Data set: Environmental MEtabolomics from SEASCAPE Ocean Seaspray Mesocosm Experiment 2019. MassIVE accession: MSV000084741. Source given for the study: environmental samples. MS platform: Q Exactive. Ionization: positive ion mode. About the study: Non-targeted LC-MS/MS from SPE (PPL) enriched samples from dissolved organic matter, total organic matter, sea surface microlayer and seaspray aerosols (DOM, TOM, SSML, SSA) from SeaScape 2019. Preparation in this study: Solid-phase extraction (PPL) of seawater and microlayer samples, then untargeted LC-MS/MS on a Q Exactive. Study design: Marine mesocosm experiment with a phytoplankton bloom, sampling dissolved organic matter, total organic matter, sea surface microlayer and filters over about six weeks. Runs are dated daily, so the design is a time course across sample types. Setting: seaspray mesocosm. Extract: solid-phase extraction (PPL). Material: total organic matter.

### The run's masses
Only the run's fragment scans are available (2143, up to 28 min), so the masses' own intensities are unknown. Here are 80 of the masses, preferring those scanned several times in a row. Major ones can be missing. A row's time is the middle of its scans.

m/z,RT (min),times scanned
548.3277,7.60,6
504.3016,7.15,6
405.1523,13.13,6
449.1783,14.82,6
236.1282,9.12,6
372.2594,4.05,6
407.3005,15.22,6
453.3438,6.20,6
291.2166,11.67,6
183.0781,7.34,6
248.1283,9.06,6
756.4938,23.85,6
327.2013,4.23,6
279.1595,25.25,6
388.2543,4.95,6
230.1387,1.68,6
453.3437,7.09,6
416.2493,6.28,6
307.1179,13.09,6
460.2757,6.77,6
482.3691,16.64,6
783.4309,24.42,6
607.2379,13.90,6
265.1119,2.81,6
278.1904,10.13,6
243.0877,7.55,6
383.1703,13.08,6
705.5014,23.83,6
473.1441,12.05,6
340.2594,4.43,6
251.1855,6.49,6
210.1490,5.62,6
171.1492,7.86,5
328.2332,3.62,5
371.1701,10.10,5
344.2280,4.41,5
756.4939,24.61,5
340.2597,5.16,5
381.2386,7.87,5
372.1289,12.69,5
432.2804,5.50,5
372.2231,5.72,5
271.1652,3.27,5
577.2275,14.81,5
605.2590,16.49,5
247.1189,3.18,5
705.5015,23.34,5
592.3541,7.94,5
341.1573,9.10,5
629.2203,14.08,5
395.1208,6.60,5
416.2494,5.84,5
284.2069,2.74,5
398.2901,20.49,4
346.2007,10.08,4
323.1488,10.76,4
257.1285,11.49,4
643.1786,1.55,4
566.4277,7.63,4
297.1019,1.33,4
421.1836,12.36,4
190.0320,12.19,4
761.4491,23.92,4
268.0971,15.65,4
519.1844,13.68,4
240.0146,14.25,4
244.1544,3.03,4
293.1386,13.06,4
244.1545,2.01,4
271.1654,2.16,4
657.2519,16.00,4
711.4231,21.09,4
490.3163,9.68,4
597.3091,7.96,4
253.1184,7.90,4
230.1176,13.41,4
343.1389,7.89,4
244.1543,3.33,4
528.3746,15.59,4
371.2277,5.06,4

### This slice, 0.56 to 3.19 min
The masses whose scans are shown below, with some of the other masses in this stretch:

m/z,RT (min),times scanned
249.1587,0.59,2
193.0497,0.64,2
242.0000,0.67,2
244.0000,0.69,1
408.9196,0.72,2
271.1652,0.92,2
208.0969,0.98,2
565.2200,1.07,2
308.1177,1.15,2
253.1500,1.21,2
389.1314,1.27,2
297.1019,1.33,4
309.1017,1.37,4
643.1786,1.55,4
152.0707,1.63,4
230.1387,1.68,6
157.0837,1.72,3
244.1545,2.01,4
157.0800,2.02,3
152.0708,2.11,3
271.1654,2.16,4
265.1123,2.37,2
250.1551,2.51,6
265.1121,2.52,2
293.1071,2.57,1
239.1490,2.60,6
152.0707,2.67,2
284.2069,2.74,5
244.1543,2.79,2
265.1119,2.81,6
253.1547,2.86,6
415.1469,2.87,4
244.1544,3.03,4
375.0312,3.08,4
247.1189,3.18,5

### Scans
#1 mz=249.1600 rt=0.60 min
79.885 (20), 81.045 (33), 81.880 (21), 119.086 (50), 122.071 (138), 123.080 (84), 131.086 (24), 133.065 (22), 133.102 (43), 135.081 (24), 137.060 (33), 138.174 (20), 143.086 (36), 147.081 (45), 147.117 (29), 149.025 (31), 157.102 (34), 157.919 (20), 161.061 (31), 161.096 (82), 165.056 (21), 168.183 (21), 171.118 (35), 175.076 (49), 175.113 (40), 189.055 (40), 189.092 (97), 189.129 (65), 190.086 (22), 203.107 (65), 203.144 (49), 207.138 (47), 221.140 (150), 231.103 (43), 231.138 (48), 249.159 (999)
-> Precursor loses C3H9N to 190.086. By mass alone: 147.117 C11H15+, 137.060 C8H9O2+, 135.081 C9H11O+, 133.102 C10H13+, 131.086 C10H11+, 119.086 C9H11+, 81.045 C4H5N2+. No formula scored well. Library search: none.

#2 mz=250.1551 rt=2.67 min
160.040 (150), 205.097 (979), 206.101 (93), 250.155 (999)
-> Tentative composition C13H20N3O2+.
Peaks:
205.097: C11H13N2O2+ (C2H7N lost)
250.155: C13H20N3O2+ (precursor)

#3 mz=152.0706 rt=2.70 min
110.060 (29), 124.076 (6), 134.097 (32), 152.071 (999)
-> Likely formula C8H9NO2 ([M+H]+, ion C8H10NO2+).
Peaks:
110.060: C6H8NO+ (C2H2O lost)
124.076: C7H10NO+ (CO lost)
152.071: C8H10NO2+ (precursor)
Possible structures for C8H9NO2 [M+H]+ (probability):
Acetaminophen, CC(=O)Nc1ccc(O)cc1 0.14
N-(oxepin-2-yl)acetamide, CC(=O)NC1=CC=CC=CO1 0.03
5-methylidene-4,6-dihydro-2H-cyclopenta[c]pyrrole-1,3-diol, C=C1Cc2c(O)[nH]c(O)c2C1 0.03
none of these 0.80

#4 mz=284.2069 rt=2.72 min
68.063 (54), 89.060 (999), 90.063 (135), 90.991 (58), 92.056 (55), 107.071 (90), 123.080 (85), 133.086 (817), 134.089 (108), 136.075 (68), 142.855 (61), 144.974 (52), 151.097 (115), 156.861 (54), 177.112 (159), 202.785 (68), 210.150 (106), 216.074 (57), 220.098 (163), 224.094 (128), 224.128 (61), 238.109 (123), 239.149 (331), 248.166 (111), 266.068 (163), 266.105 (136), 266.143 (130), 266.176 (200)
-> Likely formula C12H26O6 ([M+NH4]+, ion C12H30NO6+). Class: Organooxygen compounds.
Peaks:
89.060: C4H9O2+
107.071: C4H11O3+
123.080: C8H11O+
133.086: C6H13O3+
151.097: C6H15O4+
239.149: C10H23O6+ (C2H7N lost)
Possible structures for C12H26O6 [M+NH4]+ (probability):
3,6,9,12,15-Pentaoxaheptadecan-1-ol, CCOCCOCCOCCOCCOCCO 0.41
none of these 0.59

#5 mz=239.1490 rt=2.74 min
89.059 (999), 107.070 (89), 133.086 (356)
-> [M+H]+ of C10H22O6, probably pentaethylene glycol, OCCOCCOCCOCCOCCO.
Peaks:
89.059: C4H9O2+ (*CCOCCO)
107.070: C4H11O3+ (*OCCOCCO)
133.086: C6H13O3+ (*CCOCCOCCO)
Possible structures for C10H22O6 [M+H]+ (probability):
pentaethylene glycol, OCCOCCOCCOCCOCCO 0.83
none of these 0.17

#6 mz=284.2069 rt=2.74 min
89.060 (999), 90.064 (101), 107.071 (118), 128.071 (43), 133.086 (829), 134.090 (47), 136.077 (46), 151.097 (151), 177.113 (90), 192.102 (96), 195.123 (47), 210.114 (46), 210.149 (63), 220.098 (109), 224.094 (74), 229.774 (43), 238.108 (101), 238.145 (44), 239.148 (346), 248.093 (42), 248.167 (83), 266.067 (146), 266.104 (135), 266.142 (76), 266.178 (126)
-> Likely formula C12H26O6 ([M+NH4]+, ion C12H30NO6+).
Peaks:
89.060: C4H9O2+
107.071: C4H11O3+
133.086: C6H13O3+
151.097: C6H15O4+
195.123: C8H19O5+ (C4H11NO lost)
239.148: C10H23O6+ (C2H7N lost)
Possible structures for C12H26O6 [M+NH4]+ (probability):
3,6,9,12,15-Pentaoxaheptadecan-1-ol, CCOCCOCCOCCOCCOCCO 0.41
none of these 0.59

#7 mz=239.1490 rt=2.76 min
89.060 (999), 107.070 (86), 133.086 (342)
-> [M+H]+ of C10H22O6, probably pentaethylene glycol, OCCOCCOCCOCCOCCO.
Peaks:
89.060: C4H9O2+ (*CCOCCO)
107.070: C4H11O3+ (*OCCOCCO)
133.086: C6H13O3+ (*CCOCCOCCO)
Possible structures for C10H22O6 [M+H]+ (probability):
pentaethylene glycol, OCCOCCOCCOCCOCCO 0.89
none of these 0.11

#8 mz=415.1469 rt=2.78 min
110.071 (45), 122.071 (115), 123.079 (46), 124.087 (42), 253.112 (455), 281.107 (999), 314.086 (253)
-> By mass alone: 122.071 C6H8N3+. Candidate ion formulas, none certain: C17H27N4O4S2+ 0.35. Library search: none.

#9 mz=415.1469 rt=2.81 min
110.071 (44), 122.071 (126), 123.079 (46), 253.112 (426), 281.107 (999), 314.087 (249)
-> By mass alone: 122.071 C6H8N3+. Candidate ion formulas, none certain: C17H27N4O4S2+ 0.28. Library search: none.

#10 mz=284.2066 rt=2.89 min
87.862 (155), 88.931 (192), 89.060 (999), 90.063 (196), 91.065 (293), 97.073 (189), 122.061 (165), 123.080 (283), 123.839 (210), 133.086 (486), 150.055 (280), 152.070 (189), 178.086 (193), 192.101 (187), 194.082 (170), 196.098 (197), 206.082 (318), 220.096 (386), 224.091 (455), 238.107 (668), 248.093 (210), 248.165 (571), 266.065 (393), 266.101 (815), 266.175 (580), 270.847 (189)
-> The ion is C12H30NO6+. This scan alone may not settle the call.

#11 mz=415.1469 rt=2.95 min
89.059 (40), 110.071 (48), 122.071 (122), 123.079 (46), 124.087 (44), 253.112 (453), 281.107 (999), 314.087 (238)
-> By mass alone: 122.071 C6H8N3+. Candidate ion formulas, none certain: C17H27N4O4S2+ 0.31. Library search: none.

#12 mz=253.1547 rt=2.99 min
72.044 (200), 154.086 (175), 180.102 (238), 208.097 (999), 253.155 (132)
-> Likely formula C13H20N2O3 ([M+H]+, ion C13H21N2O3+).
Peaks:
72.044: C3H6NO+
154.086: C8H12NO2+ (C5H9NO lost)
180.102: C10H14NO2+ (C3H7NO lost)
208.097: C11H14NO3+ (C2H7N lost)
253.155: C13H21N2O3+ (precursor)
Possible structures for C13H20N2O3 [M+H]+ (probability):
COc1ccc(OC(=O)N(C)C)c(CN(C)C)c1 0.06
COc1ccc(CN(C)C)c(OC(=O)N(C)C)c1 0.04
none of these 0.90

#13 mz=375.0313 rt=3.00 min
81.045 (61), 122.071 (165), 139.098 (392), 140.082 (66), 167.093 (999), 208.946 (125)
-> Candidate ion formulas, none certain: C9H13N4NaO9P+ 0.58; C16H12ClN4O3S+ 0.12. If right, neutral C9H13N4O9P, [M+Na]+. Under C9H13N4NaO9P+: fragment formulas: 208.946 C2H3NaO8P+, 167.093 C7H11N4O+, 140.082 C6H10N3O+, 139.098 C6H11N4+, 122.071 C6H8N3+, 81.045 C4H5N2+. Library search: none.

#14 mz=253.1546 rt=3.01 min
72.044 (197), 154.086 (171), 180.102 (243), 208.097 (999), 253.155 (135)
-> Likely formula C13H20N2O3 ([M+H]+, ion C13H21N2O3+).
Peaks:
72.044: C3H6NO+
154.086: C8H12NO2+ (C5H9NO lost)
180.102: C10H14NO2+ (C3H7NO lost)
208.097: C11H14NO3+ (C2H7N lost)
253.155: C13H21N2O3+ (precursor)
Possible structures for C13H20N2O3 [M+H]+ (probability):
COc1ccc(OC(=O)N(C)C)c(CN(C)C)c1 0.06
COc1ccc(CN(C)C)c(OC(=O)N(C)C)c1 0.04
none of these 0.90

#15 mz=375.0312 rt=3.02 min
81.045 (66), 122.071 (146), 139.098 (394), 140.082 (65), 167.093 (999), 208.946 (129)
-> Candidate ion formulas, none certain: C9H13N4NaO9P+ 0.62; C16H12ClN4O3S+ 0.09. If right, neutral C9H13N4O9P, [M+Na]+. Under C9H13N4NaO9P+: fragments: 208.946 C2H3NaO8P+, 167.093 C7H11N4O+, 140.082 C6H10N3O+, 139.098 C6H11N4+, 122.071 C6H8N3+, 81.045 C4H5N2+. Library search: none.

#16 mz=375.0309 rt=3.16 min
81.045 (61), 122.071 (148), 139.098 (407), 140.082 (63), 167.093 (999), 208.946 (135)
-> By mass alone: 167.093 C7H11N4O+, 140.082 C6H10N3O+, 139.098 C6H11N4+, 122.071 C6H8N3+, 81.045 C4H5N2+. Candidate ion formulas, none certain: C9H13N4NaO9P+ 0.36. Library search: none.

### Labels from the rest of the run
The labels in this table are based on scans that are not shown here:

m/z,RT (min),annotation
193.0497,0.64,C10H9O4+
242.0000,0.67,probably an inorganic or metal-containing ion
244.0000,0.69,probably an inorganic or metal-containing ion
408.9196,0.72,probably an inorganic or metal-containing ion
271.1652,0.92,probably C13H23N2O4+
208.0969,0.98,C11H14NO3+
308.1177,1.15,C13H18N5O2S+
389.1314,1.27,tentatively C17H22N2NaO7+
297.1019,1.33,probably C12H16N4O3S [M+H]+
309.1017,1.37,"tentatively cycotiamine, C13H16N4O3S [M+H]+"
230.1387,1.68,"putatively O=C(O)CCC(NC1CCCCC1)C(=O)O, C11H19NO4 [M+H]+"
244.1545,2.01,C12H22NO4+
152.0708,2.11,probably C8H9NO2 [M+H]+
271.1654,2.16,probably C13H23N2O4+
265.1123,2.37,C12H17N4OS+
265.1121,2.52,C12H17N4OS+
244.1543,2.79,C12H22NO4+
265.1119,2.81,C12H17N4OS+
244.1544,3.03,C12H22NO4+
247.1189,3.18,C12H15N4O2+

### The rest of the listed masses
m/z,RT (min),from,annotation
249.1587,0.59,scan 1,not assigned
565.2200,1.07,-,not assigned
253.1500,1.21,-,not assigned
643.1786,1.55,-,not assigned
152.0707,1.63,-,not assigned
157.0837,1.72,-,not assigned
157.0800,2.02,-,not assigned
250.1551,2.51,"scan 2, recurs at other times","tentatively C13H20N3O2+ (perhaps background, or a peak's tail)"
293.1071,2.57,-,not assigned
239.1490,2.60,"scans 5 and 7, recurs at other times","likely pentaethylene glycol, C10H22O6 [M+H]+, usually a lab contaminant (perhaps background, or a peak's tail)"
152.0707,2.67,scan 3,probably C8H9NO2 [M+H]+
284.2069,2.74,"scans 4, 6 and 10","probably C12H26O6 [M+NH4]+, in a PEG-type series, so probably a contaminant"
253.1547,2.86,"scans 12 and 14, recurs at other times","probably C13H20N2O3 [M+H]+ (perhaps background, or a peak's tail)"
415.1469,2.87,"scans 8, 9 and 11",not assigned
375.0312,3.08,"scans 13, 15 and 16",not assigned